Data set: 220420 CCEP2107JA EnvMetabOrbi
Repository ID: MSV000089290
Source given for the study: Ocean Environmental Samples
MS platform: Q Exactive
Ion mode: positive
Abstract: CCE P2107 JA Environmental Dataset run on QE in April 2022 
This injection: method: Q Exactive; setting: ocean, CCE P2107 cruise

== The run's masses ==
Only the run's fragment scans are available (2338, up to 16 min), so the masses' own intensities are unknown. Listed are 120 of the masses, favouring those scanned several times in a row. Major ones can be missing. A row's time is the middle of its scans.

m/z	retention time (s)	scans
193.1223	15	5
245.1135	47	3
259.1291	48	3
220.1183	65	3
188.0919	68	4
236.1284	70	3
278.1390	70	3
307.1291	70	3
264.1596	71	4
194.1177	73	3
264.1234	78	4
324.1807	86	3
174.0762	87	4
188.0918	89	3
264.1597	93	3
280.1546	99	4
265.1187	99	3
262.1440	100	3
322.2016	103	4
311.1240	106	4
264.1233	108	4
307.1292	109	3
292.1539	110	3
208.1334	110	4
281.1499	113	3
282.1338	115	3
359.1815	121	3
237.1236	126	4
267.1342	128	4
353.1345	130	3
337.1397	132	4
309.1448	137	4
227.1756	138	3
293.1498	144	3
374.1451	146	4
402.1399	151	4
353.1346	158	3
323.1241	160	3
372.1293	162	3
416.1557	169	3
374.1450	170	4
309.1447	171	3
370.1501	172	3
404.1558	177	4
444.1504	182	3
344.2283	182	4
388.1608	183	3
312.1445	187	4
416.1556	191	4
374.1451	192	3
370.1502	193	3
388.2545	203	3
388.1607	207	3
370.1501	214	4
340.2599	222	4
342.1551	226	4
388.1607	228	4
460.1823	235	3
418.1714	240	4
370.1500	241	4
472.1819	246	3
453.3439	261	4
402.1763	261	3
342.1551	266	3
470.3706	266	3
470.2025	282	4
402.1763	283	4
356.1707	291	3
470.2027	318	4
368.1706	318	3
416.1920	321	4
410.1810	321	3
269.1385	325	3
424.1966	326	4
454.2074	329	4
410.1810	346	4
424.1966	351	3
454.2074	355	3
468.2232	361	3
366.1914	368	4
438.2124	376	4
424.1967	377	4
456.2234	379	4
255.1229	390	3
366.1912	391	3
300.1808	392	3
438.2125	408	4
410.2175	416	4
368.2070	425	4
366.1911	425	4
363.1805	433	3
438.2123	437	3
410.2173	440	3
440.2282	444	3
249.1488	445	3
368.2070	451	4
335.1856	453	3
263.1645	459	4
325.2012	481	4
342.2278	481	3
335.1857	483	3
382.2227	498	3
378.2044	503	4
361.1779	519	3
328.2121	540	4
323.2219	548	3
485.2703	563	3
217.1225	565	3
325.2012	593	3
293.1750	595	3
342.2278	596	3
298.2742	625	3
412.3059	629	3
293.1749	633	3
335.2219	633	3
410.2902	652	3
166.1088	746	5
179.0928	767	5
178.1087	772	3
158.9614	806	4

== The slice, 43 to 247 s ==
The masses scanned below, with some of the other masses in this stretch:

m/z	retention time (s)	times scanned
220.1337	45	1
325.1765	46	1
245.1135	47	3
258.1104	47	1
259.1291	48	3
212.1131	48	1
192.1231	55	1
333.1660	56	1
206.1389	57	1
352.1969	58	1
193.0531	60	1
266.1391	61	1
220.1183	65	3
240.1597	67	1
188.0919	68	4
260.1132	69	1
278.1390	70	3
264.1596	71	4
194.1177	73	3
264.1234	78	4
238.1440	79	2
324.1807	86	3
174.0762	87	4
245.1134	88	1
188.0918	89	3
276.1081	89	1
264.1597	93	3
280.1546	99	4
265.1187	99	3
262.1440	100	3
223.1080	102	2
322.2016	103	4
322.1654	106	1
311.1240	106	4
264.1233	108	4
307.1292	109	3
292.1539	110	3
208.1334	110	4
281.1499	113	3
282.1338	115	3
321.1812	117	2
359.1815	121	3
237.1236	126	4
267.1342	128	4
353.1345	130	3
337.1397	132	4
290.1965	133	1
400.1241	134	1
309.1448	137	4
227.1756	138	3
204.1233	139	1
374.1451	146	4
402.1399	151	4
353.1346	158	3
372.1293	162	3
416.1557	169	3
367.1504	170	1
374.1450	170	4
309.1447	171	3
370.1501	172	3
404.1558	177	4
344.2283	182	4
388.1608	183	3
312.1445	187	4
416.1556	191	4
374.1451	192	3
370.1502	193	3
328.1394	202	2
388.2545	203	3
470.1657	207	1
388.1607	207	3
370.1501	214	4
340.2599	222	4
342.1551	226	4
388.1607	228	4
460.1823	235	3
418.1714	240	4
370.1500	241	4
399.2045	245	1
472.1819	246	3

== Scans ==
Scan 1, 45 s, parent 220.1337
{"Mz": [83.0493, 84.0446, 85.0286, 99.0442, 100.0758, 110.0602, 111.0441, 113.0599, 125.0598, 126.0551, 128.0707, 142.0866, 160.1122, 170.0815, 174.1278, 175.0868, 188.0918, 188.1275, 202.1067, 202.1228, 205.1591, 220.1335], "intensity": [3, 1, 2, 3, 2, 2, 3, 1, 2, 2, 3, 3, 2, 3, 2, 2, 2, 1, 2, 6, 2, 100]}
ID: The ion is C13H18NO2+. Estimated probability 0.97.
Fragment ions:
83.0493 C5H7O+
84.0446 C4H6NO+
85.0286 C4H5O2+
99.0442 C5H7O2+
100.0758 C5H10NO+
110.0602 C6H8NO+
111.0441 C6H7O2+
113.0599 C6H9O2+
125.0598 C7H9O2+
126.0551 C6H8NO2+
128.0707 C6H10NO2+
142.0866 C7H12NO2+
160.1122 C11H14N+
174.1278 C12H16N+
202.1228 C13H16NO+
220.1335 precursor

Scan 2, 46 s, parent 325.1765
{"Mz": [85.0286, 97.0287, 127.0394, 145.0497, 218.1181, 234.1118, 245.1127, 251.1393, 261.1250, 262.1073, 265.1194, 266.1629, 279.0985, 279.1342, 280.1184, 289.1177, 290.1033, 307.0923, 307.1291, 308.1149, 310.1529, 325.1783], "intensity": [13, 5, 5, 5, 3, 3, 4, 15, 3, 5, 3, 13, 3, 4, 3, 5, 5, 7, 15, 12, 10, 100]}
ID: Losses from the precursor: C2H7N to 280.1184, C2H6O to 279.1342. By mass alone: 145.0497 C6H9O4+, 127.0394 C6H7O3+, 97.0287 C5H5O2+, 85.0286 C4H5O2+. No formula scored well. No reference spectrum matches.

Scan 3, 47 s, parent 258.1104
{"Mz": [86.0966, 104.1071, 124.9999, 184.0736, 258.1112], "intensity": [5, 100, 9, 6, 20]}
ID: The ion is C8H21NO6P+. Estimated probability 0.98.
Fragment ions:
86.0966 C5H12N+
104.1071 C5H14NO+
124.9999 C2H6O4P+
184.0736 C5H15NO4P+
258.1112 precursor

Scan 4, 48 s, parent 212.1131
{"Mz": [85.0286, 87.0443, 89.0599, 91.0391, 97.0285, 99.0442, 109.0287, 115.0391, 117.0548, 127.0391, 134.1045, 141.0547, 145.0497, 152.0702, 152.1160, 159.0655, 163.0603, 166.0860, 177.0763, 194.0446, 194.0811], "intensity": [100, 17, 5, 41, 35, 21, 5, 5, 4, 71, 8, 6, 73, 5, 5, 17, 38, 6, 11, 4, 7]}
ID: C7H18NO6+; most likely C7H14O6 as [M+NH4]+. No structure assigned. Estimated probability 0.97. Likely class: Organooxygen compounds.
Possible structures for C7H14O6 [M+NH4]+ (probability):
Methyl beta-galactoside, COC1OC(CO)C(O)C(O)C1O, p=50%
1-(5-hydroxy-4-methoxy-1,3-dioxan-2-yl)ethane-1,2-diol, COC1OC(C(O)CO)OCC1O, p=11%
none of these, p=39%
Fragment ions:
85.0286 C4H5O2+
87.0443 C4H7O2+
89.0599 C4H9O2+
91.0391 C3H7O3+
97.0285 C5H5O2+
99.0442 C5H7O2+
109.0287 C6H5O2+
115.0391 C5H7O3+
117.0548 C5H9O3+
127.0391 C6H7O3+
141.0547 C7H9O3+
145.0497 C6H9O4+
159.0655 C7H11O4+
163.0603 C6H11O5+
177.0763 C7H13O5+

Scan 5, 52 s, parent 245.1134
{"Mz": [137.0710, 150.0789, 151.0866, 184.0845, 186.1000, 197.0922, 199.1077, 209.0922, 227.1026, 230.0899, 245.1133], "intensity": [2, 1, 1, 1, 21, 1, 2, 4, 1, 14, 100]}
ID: The ion is C10H17N2O5+. Estimated probability 1.00.
Fragment ions:
137.0710 C7H9N2O+
151.0866 C8H11N2O+
197.0922 C9H13N2O3+
199.1077 C9H15N2O3+
209.0922 C10H13N2O3+
227.1026 C10H15N2O4+
230.0899 C9H14N2O5+•
245.1133 precursor

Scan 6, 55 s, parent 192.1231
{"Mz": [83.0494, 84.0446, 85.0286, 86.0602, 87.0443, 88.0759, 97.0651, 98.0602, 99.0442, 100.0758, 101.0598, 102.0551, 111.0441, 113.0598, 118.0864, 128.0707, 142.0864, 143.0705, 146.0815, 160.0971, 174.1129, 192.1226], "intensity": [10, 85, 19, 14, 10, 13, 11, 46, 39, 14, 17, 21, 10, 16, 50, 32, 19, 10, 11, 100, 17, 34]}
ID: The ion is C8H18NO4+. Estimated probability 1.00. Likely class: Organooxygen compounds.
Fragment ions:
83.0494 C5H7O+
84.0446 C4H6NO+
85.0286 C4H5O2+
86.0602 C4H8NO+
87.0443 C4H7O2+
88.0759 C4H10NO+
97.0651 C6H9O+
98.0602 C5H8NO+
99.0442 C5H7O2+
100.0758 C5H10NO+
101.0598 C5H9O2+
102.0551 C4H8NO2+
111.0441 C6H7O2+
113.0598 C6H9O2+
118.0864 C5H12NO2+
128.0707 C6H10NO2+
142.0864 C7H12NO2+
143.0705 C7H11O3+
146.0815 C6H12NO3+
160.0971 C7H14NO3+
174.1129 C8H16NO3+
192.1226 precursor

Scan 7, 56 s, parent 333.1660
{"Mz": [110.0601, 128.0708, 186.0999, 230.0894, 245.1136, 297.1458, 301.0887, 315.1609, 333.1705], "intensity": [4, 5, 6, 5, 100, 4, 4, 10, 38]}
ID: Best ion formula, uncertain: C14H25N2O7+. Estimated probability 0.66.
Fragment ions:
110.0601 C6H8NO+
128.0708 C6H10NO2+
245.1136 C10H17N2O5+
297.1458 C14H21N2O5+

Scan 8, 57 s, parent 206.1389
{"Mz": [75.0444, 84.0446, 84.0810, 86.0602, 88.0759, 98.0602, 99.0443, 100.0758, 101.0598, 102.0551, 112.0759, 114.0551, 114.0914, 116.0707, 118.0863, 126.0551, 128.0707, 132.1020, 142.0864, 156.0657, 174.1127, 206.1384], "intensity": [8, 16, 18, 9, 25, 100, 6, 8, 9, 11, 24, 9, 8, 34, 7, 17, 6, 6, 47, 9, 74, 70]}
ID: The ion is C9H20NO4+. Estimated probability 0.94.
Fragment ions:
75.0444 C3H7O2+
84.0446 C4H6NO+
84.0810 C5H10N+
86.0602 C4H8NO+
88.0759 C4H10NO+
98.0602 C5H8NO+
99.0443 C5H7O2+
100.0758 C5H10NO+
101.0598 C5H9O2+
102.0551 C4H8NO2+
112.0759 C6H10NO+
114.0914 C6H12NO+
116.0707 C5H10NO2+
118.0863 C5H12NO2+
126.0551 C6H8NO2+
128.0707 C6H10NO2+
132.1020 C6H14NO2+
142.0864 C7H12NO2+
174.1127 C8H16NO3+
206.1384 precursor

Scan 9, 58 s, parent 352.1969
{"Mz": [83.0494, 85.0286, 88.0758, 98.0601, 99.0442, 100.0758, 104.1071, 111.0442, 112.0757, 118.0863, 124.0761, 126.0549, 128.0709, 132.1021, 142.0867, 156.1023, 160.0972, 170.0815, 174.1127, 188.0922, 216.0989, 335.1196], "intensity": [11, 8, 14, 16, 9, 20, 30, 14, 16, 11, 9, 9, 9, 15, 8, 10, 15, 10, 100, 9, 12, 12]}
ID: C15H30NO8+; most likely C15H29NO8 as [M+H]+. No structure assigned. Estimated probability 0.97. Likely class: Organooxygen compounds.
Fragment ions:
83.0494 C5H7O+
85.0286 C4H5O2+
88.0758 C4H10NO+
98.0601 C5H8NO+
99.0442 C5H7O2+
100.0758 C5H10NO+
104.1071 C5H14NO+
111.0442 C6H7O2+
112.0757 C6H10NO+
118.0863 C5H12NO2+
124.0761 C7H10NO+
126.0549 C6H8NO2+
128.0709 C6H10NO2+
132.1021 C6H14NO2+
142.0867 C7H12NO2+
156.1023 C8H14NO2+
160.0972 C7H14NO3+
170.0815 C8H12NO3+
174.1127 C8H16NO3+
188.0922 C8H14NO4+

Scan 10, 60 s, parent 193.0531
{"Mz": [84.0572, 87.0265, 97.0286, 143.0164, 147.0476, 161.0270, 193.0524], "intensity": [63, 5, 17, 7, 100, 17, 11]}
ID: C7H13O4S+; most likely C7H12O4S as [M+H]+. No structure assigned. Estimated probability 0.94.
Fragment ions:
87.0265 C4H7S+
97.0286 C5H5O2+
143.0164 C6H7O2S+
147.0476 C6H11O2S+
161.0270 C6H9O3S+
193.0524 precursor

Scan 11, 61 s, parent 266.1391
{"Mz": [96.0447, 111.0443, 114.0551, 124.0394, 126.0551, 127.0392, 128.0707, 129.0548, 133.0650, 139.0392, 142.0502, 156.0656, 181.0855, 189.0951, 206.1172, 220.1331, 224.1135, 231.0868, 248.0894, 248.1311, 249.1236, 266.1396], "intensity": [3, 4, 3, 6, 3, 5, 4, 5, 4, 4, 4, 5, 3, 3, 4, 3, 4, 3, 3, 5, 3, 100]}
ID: The ion is C14H20NO4+. Estimated probability 1.00.
Fragment ions:
96.0447 C5H6NO+
111.0443 C6H7O2+
114.0551 C5H8NO2+
124.0394 C6H6NO2+
126.0551 C6H8NO2+
127.0392 C6H7O3+
128.0707 C6H10NO2+
129.0548 C6H9O3+
133.0650 C9H9O+
139.0392 C7H7O3+
142.0502 C6H8NO3+
156.0656 C7H10NO3+
181.0855 C10H13O3+
206.1172 C12H16NO2+
220.1331 C13H18NO2+
266.1396 precursor

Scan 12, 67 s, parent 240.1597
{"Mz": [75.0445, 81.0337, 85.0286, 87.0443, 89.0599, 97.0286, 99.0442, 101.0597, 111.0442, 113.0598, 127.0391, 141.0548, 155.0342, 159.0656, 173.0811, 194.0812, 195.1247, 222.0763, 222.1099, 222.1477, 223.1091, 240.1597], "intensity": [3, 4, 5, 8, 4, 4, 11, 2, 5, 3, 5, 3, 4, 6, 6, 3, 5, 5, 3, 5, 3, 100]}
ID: The ion is C13H22NO3+. Estimated probability 0.91.
Fragment ions:
75.0445 C3H7O2+
81.0337 C5H5O+
85.0286 C4H5O2+
87.0443 C4H7O2+
97.0286 C5H5O2+
99.0442 C5H7O2+
101.0597 C5H9O2+
111.0442 C6H7O2+
113.0598 C6H9O2+
127.0391 C6H7O3+
141.0548 C7H9O3+
195.1247 C11H17NO2+•
240.1597 precursor

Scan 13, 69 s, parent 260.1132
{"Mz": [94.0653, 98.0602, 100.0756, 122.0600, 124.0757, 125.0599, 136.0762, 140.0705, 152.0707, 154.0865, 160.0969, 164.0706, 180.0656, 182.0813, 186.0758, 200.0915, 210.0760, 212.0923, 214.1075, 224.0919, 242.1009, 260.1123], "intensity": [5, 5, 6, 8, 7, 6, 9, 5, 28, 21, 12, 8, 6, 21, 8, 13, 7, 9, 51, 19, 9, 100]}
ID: C11H18NO6+; most likely C11H17NO6 as [M+H]+. No structure assigned. Estimated probability 0.95. Likely class: Carboxylic acids and derivatives.
Fragment ions:
94.0653 C6H8N+
98.0602 C5H8NO+
100.0756 C5H10NO+
122.0600 C7H8NO+
124.0757 C7H10NO+
125.0599 C7H9O2+
136.0762 C8H10NO+
140.0705 C7H10NO2+
152.0707 C8H10NO2+
154.0865 C8H12NO2+
160.0969 C7H14NO3+
164.0706 C9H10NO2+
180.0656 C9H10NO3+
182.0813 C9H12NO3+
186.0758 C8H12NO4+
200.0915 C9H14NO4+
210.0760 C10H12NO4+
212.0923 C10H14NO4+
214.1075 C10H16NO4+
224.0919 C11H14NO4+
260.1123 precursor

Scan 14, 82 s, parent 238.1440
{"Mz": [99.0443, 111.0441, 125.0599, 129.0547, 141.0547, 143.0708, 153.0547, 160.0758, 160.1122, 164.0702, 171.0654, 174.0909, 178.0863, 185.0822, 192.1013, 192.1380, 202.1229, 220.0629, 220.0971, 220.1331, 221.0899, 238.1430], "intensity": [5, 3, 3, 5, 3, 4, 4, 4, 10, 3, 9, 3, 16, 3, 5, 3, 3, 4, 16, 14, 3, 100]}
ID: C13H20NO3+; most likely C13H19NO3 as [M+H]+. No structure assigned. Estimated probability 0.97.
Fragment ions:
99.0443 C5H7O2+
111.0441 C6H7O2+
125.0599 C7H9O2+
129.0547 C6H9O3+
141.0547 C7H9O3+
143.0708 C7H11O3+
153.0547 C8H9O3+
160.0758 C10H10NO+
160.1122 C11H14N+
164.0702 C9H10NO2+
174.0909 C11H12NO+
178.0863 C10H12NO2+
192.1013 C11H14NO2+
192.1380 C12H18NO+
202.1229 C13H16NO+
220.1331 C13H18NO2+
238.1430 precursor

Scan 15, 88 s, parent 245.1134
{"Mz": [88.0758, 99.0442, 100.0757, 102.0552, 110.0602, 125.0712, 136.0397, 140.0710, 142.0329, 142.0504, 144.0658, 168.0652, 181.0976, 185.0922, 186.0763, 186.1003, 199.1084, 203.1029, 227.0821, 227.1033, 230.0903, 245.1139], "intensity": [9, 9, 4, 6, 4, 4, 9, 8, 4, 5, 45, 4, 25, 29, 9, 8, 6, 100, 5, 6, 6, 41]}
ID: The ion is C10H17N2O5+. Estimated probability 1.00. Likely class: Carboxylic acids and derivatives.
Fragment ions:
88.0758 C4H10NO+
99.0442 C5H7O2+
100.0757 C5H10NO+
102.0552 C4H8NO2+
110.0602 C6H8NO+
125.0712 C6H9N2O+
136.0397 C7H6NO2+
140.0710 C7H10NO2+
142.0504 C6H8NO3+
144.0658 C6H10NO3+
168.0652 C8H10NO3+
181.0976 C9H13N2O2+
185.0922 C8H13N2O3+
186.0763 C8H12NO4+
199.1084 C9H15N2O3+
203.1029 C8H15N2O4+
227.1033 C10H15N2O4+
245.1139 precursor

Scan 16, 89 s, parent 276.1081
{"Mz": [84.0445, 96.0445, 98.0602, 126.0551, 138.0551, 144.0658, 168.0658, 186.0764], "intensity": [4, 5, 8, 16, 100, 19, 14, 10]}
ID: The ion is C11H18NO7+. Estimated probability 1.00.
Fragment ions:
84.0445 C4H6NO+
96.0445 C5H6NO+
98.0602 C5H8NO+
126.0551 C6H8NO2+
138.0551 C7H8NO2+
144.0658 C6H10NO3+
168.0658 C8H10NO3+
186.0764 C8H12NO4+

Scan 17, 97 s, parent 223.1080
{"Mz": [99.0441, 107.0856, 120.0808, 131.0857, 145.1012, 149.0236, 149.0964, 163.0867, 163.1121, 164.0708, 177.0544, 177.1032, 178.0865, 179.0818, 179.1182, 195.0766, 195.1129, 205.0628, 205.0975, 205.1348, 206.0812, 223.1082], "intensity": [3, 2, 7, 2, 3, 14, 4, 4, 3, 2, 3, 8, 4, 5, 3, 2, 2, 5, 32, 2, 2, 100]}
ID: The ion is C11H15N2O3+. Estimated probability 1.00.
Fragment ions:
99.0441 C5H7O2+
107.0856 C8H11+
120.0808 C8H10N+
131.0857 C10H11+
149.0236 C8H5O3+
149.0964 C10H13O+
163.0867 C9H11N2O+
164.0708 C9H10NO2+
177.0544 C10H9O3+
177.1032 C10H13N2O+
178.0865 C10H12NO2+
179.0818 C9H11N2O2+
179.1182 C10H15N2O+
195.0766 C9H11N2O3+
195.1129 C10H15N2O2+
205.0975 C11H13N2O2+
206.0812 C11H12NO3+
223.1082 precursor

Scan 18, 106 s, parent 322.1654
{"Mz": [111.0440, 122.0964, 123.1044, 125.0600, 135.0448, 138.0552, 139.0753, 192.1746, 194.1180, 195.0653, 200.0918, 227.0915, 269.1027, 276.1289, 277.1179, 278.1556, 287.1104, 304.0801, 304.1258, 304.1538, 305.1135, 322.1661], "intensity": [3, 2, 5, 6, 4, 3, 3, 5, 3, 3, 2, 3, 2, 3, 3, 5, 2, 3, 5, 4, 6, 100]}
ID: Best ion formula, uncertain: C17H24NO5+. Estimated probability 0.54.
Fragment ions:
111.0440 C6H7O2+
122.0964 C8H12N+
125.0600 C7H9O2+
135.0448 C8H7O2+
138.0552 C7H8NO2+
139.0753 C8H11O2+
192.1746 C13H22N+
194.1180 C11H16NO2+
195.0653 C10H11O4+
200.0918 C9H14NO4+
227.0915 C11H15O5+
304.1538 C17H22NO4+
322.1661 precursor

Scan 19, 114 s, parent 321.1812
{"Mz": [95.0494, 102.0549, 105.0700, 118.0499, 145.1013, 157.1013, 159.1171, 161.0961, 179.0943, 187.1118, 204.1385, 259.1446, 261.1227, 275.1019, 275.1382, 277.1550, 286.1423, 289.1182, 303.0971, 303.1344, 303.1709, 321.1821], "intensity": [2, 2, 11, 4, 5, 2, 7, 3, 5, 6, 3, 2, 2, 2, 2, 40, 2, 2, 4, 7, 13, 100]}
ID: Best ion formula, uncertain: C17H25N2O4+. Estimated probability 0.88.
Fragment ions:
95.0494 C6H7O+
102.0549 C4H8NO2+
105.0700 C8H9+
118.0499 C4H8NO3+
145.1013 C11H13+
157.1013 C12H13+
159.1171 C12H15+
161.0961 C11H13O+
179.0943 C10H13NO2+•
187.1118 C13H15O+
204.1385 C13H18NO+
259.1446 C15H19N2O2+
261.1227 C14H17N2O3+
277.1550 C15H21N2O3+
303.1709 C17H23N2O3+
321.1821 precursor

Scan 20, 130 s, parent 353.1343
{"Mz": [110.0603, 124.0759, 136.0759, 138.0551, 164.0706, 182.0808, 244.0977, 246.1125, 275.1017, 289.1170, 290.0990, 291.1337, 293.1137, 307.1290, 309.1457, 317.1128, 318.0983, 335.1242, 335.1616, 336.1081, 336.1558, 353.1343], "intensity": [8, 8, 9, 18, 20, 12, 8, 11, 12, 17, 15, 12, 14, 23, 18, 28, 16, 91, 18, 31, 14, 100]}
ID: Best ion formula, uncertain: C16H21N2O7+. Estimated probability 0.60.
Fragment ions:
110.0603 C6H8NO+
124.0759 C7H10NO+
136.0759 C8H10NO+
138.0551 C7H8NO2+
164.0706 C9H10NO2+
182.0808 C9H12NO3+
244.0977 C14H14NO3+
246.1125 C14H16NO3+
291.1337 C15H19N2O4+
293.1137 C14H17N2O5+
307.1290 C15H19N2O5+
309.1457 C15H21N2O5+
317.1128 C16H17N2O5+
318.0983 C16H16NO6+
335.1242 C16H19N2O6+
336.1081 C16H18NO7+
353.1343 precursor

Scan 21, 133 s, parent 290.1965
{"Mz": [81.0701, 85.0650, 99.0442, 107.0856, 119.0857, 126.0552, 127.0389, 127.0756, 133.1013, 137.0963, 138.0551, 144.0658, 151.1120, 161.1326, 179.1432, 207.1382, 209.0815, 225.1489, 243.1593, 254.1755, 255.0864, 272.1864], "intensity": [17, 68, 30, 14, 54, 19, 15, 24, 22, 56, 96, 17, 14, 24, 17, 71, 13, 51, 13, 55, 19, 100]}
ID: The ion is C14H28NO5+. Estimated probability 0.99.
Fragment ions:
81.0701 C6H9+
85.0650 C5H9O+
99.0442 C5H7O2+
107.0856 C8H11+
119.0857 C9H11+
126.0552 C6H8NO2+
127.0389 C6H7O3+
127.0756 C7H11O2+
133.1013 C10H13+
137.0963 C9H13O+
138.0551 C7H8NO2+
144.0658 C6H10NO3+
151.1120 C10H15O+
161.1326 C12H17+
179.1432 C12H19O+
207.1382 C13H19O2+
225.1489 C13H21O3+
243.1593 C13H23O4+
254.1755 C14H24NO3+
272.1864 C14H26NO4+

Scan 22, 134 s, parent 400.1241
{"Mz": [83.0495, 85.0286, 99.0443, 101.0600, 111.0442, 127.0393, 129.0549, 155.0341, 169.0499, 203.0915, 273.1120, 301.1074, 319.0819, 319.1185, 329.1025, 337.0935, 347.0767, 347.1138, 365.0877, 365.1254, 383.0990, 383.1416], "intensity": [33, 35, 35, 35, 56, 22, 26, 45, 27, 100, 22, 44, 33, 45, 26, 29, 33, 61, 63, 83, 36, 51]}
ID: Best ion formula, uncertain: C17H22NO10+. Estimated probability 0.85.
Fragment ions:
83.0495 C5H7O+
85.0286 C4H5O2+
99.0443 C5H7O2+
101.0600 C5H9O2+
111.0442 C6H7O2+
127.0393 C6H7O3+
129.0549 C6H9O3+
155.0341 C7H7O4+
169.0499 C8H9O4+
203.0915 C9H15O5+
273.1120 C16H17O4+
319.0819 C16H15O7+
347.0767 C17H15O8+
365.0877 C17H17O9+

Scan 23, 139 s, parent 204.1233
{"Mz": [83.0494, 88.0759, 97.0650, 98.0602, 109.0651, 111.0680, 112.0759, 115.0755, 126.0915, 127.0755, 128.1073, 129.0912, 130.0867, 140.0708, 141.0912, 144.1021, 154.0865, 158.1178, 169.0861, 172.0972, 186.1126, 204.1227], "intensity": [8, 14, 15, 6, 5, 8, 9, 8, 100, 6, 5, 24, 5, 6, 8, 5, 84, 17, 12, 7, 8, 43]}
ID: The ion is C9H18NO4+. Estimated probability 1.00.
Fragment ions:
83.0494 C5H7O+
97.0650 C6H9O+
109.0651 C7H9O+
115.0755 C6H11O2+
127.0755 C7H11O2+
129.0912 C7H13O2+
141.0912 C8H13O2+
154.0865 C8H12NO2+
158.1178 C8H16NO2+
169.0861 C9H13O3+
172.0972 C8H14NO3+
186.1126 C9H16NO3+
204.1227 precursor

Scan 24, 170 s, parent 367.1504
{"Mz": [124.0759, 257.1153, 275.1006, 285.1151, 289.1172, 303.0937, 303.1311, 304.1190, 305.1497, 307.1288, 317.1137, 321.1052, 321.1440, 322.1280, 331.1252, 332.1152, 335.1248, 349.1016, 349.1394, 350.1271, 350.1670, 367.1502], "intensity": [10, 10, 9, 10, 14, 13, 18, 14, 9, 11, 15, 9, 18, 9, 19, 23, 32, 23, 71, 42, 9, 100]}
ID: The ion is C17H23N2O7+. A better scan would help confirm this. Estimated probability 0.95.
Fragment ions:
124.0759 C7H10NO+
275.1006 C11H17NO7+•
303.1311 C13H21NO7+•
304.1190 C16H18NO5+
305.1497 C16H21N2O4+
307.1288 C15H19N2O5+
317.1137 C16H17N2O5+
321.1440 C16H21N2O5+
322.1280 C16H20NO6+
335.1248 C16H19N2O6+
349.1394 C17H21N2O6+
367.1502 precursor

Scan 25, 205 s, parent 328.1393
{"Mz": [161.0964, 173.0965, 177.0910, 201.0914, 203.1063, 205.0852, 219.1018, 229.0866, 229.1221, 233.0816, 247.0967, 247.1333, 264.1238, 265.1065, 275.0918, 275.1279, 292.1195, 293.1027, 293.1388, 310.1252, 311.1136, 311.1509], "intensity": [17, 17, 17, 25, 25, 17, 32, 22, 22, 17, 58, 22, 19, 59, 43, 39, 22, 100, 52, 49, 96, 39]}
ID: C15H22NO7+; most likely C15H18O7 as [M+NH4]+. No structure assigned. Estimated probability 0.87.
Fragment ions:
161.0964 C11H13O+
173.0965 C12H13O+
177.0910 C11H13O2+
201.0914 C13H13O2+
203.1063 C13H15O2+
205.0852 C12H13O3+
219.1018 C13H15O3+
229.0866 C14H13O3+
233.0816 C13H13O4+
247.0967 C14H15O4+
264.1238 C14H18NO4+
265.1065 C14H17O5+
275.0918 C15H15O5+
293.1027 C15H17O6+
311.1136 C15H19O7+

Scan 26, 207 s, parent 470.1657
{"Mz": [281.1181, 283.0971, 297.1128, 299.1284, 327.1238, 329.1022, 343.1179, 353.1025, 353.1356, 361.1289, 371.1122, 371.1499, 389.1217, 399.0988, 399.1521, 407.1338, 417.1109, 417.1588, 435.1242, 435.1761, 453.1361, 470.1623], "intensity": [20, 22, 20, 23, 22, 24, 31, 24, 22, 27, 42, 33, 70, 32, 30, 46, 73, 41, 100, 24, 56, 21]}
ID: Best ion formula, uncertain: C21H28NO11+.

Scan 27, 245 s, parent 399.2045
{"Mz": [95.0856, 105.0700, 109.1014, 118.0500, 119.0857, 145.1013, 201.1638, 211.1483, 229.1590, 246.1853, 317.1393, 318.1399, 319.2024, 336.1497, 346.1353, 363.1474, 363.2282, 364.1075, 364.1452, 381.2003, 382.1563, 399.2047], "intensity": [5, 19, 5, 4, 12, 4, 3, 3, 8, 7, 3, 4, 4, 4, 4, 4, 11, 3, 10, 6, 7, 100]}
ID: Losses from the precursor: HCl to 363.2282. By mass alone: 145.1013 C11H13+, 119.0857 C9H11+, 118.0500 C4H8NO3+, 109.1014 C8H13+, 105.0700 C8H9+, 95.0856 C7H11+. No formula scored well. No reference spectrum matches.

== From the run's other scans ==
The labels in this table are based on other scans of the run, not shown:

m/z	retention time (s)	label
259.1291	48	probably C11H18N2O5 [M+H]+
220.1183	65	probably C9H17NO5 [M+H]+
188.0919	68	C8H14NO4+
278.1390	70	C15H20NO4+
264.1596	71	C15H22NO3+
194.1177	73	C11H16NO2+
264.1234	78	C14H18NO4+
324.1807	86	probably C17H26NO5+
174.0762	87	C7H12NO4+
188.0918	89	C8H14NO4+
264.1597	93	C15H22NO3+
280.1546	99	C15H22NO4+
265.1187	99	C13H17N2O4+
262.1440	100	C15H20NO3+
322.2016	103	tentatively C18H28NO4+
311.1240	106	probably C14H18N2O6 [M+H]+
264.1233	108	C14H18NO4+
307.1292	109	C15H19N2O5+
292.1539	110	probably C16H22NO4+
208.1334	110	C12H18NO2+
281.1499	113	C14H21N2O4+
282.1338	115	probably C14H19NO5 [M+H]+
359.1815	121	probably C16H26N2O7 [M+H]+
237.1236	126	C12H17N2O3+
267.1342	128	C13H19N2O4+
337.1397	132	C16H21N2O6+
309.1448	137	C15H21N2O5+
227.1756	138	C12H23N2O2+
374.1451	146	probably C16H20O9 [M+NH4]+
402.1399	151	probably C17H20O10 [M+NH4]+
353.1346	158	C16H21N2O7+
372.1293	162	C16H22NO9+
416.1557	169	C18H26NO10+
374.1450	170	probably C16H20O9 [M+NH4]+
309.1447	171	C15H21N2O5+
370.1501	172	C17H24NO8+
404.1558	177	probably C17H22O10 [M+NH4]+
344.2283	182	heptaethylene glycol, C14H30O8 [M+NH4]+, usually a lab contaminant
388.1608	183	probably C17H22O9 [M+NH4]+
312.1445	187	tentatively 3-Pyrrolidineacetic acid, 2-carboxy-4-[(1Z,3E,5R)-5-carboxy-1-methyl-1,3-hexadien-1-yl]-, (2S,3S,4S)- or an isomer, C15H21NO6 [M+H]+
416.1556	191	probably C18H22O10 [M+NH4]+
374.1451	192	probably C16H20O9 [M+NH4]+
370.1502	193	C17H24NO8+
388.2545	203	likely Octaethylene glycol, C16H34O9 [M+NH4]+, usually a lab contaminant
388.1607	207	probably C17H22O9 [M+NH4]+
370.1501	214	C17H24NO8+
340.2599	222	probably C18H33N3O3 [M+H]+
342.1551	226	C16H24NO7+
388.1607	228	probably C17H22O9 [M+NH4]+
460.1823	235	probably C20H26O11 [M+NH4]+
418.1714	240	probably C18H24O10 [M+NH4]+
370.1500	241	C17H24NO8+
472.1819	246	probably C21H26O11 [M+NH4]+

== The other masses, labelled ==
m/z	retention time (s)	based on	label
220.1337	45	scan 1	C13H18NO2+
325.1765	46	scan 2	unknown
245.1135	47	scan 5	C10H17N2O5+
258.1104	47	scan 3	C8H21NO6P+
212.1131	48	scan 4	probably C7H14O6 [M+NH4]+
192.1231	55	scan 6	C8H18NO4+
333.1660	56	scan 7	tentatively C14H25N2O7+
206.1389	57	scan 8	C9H20NO4+
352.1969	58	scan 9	probably C15H29NO8 [M+H]+
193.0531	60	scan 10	probably C7H12O4S [M+H]+
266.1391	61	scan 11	C14H20NO4+
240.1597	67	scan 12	C13H22NO3+
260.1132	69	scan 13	probably C11H17NO6 [M+H]+
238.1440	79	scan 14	probably C13H19NO3 [M+H]+
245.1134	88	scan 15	C10H17N2O5+
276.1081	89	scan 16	C11H18NO7+
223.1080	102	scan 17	C11H15N2O3+
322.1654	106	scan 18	tentatively C17H24NO5+
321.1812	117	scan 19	tentatively C17H25N2O4+
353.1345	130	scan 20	tentatively C16H21N2O7+
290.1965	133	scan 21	C14H28NO5+
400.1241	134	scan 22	tentatively C17H22NO10+
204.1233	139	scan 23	C9H18NO4+
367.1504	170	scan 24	probably C17H23N2O7+
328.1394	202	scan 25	probably C15H18O7 [M+NH4]+
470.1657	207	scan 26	tentatively C21H28NO11+
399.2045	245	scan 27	unknown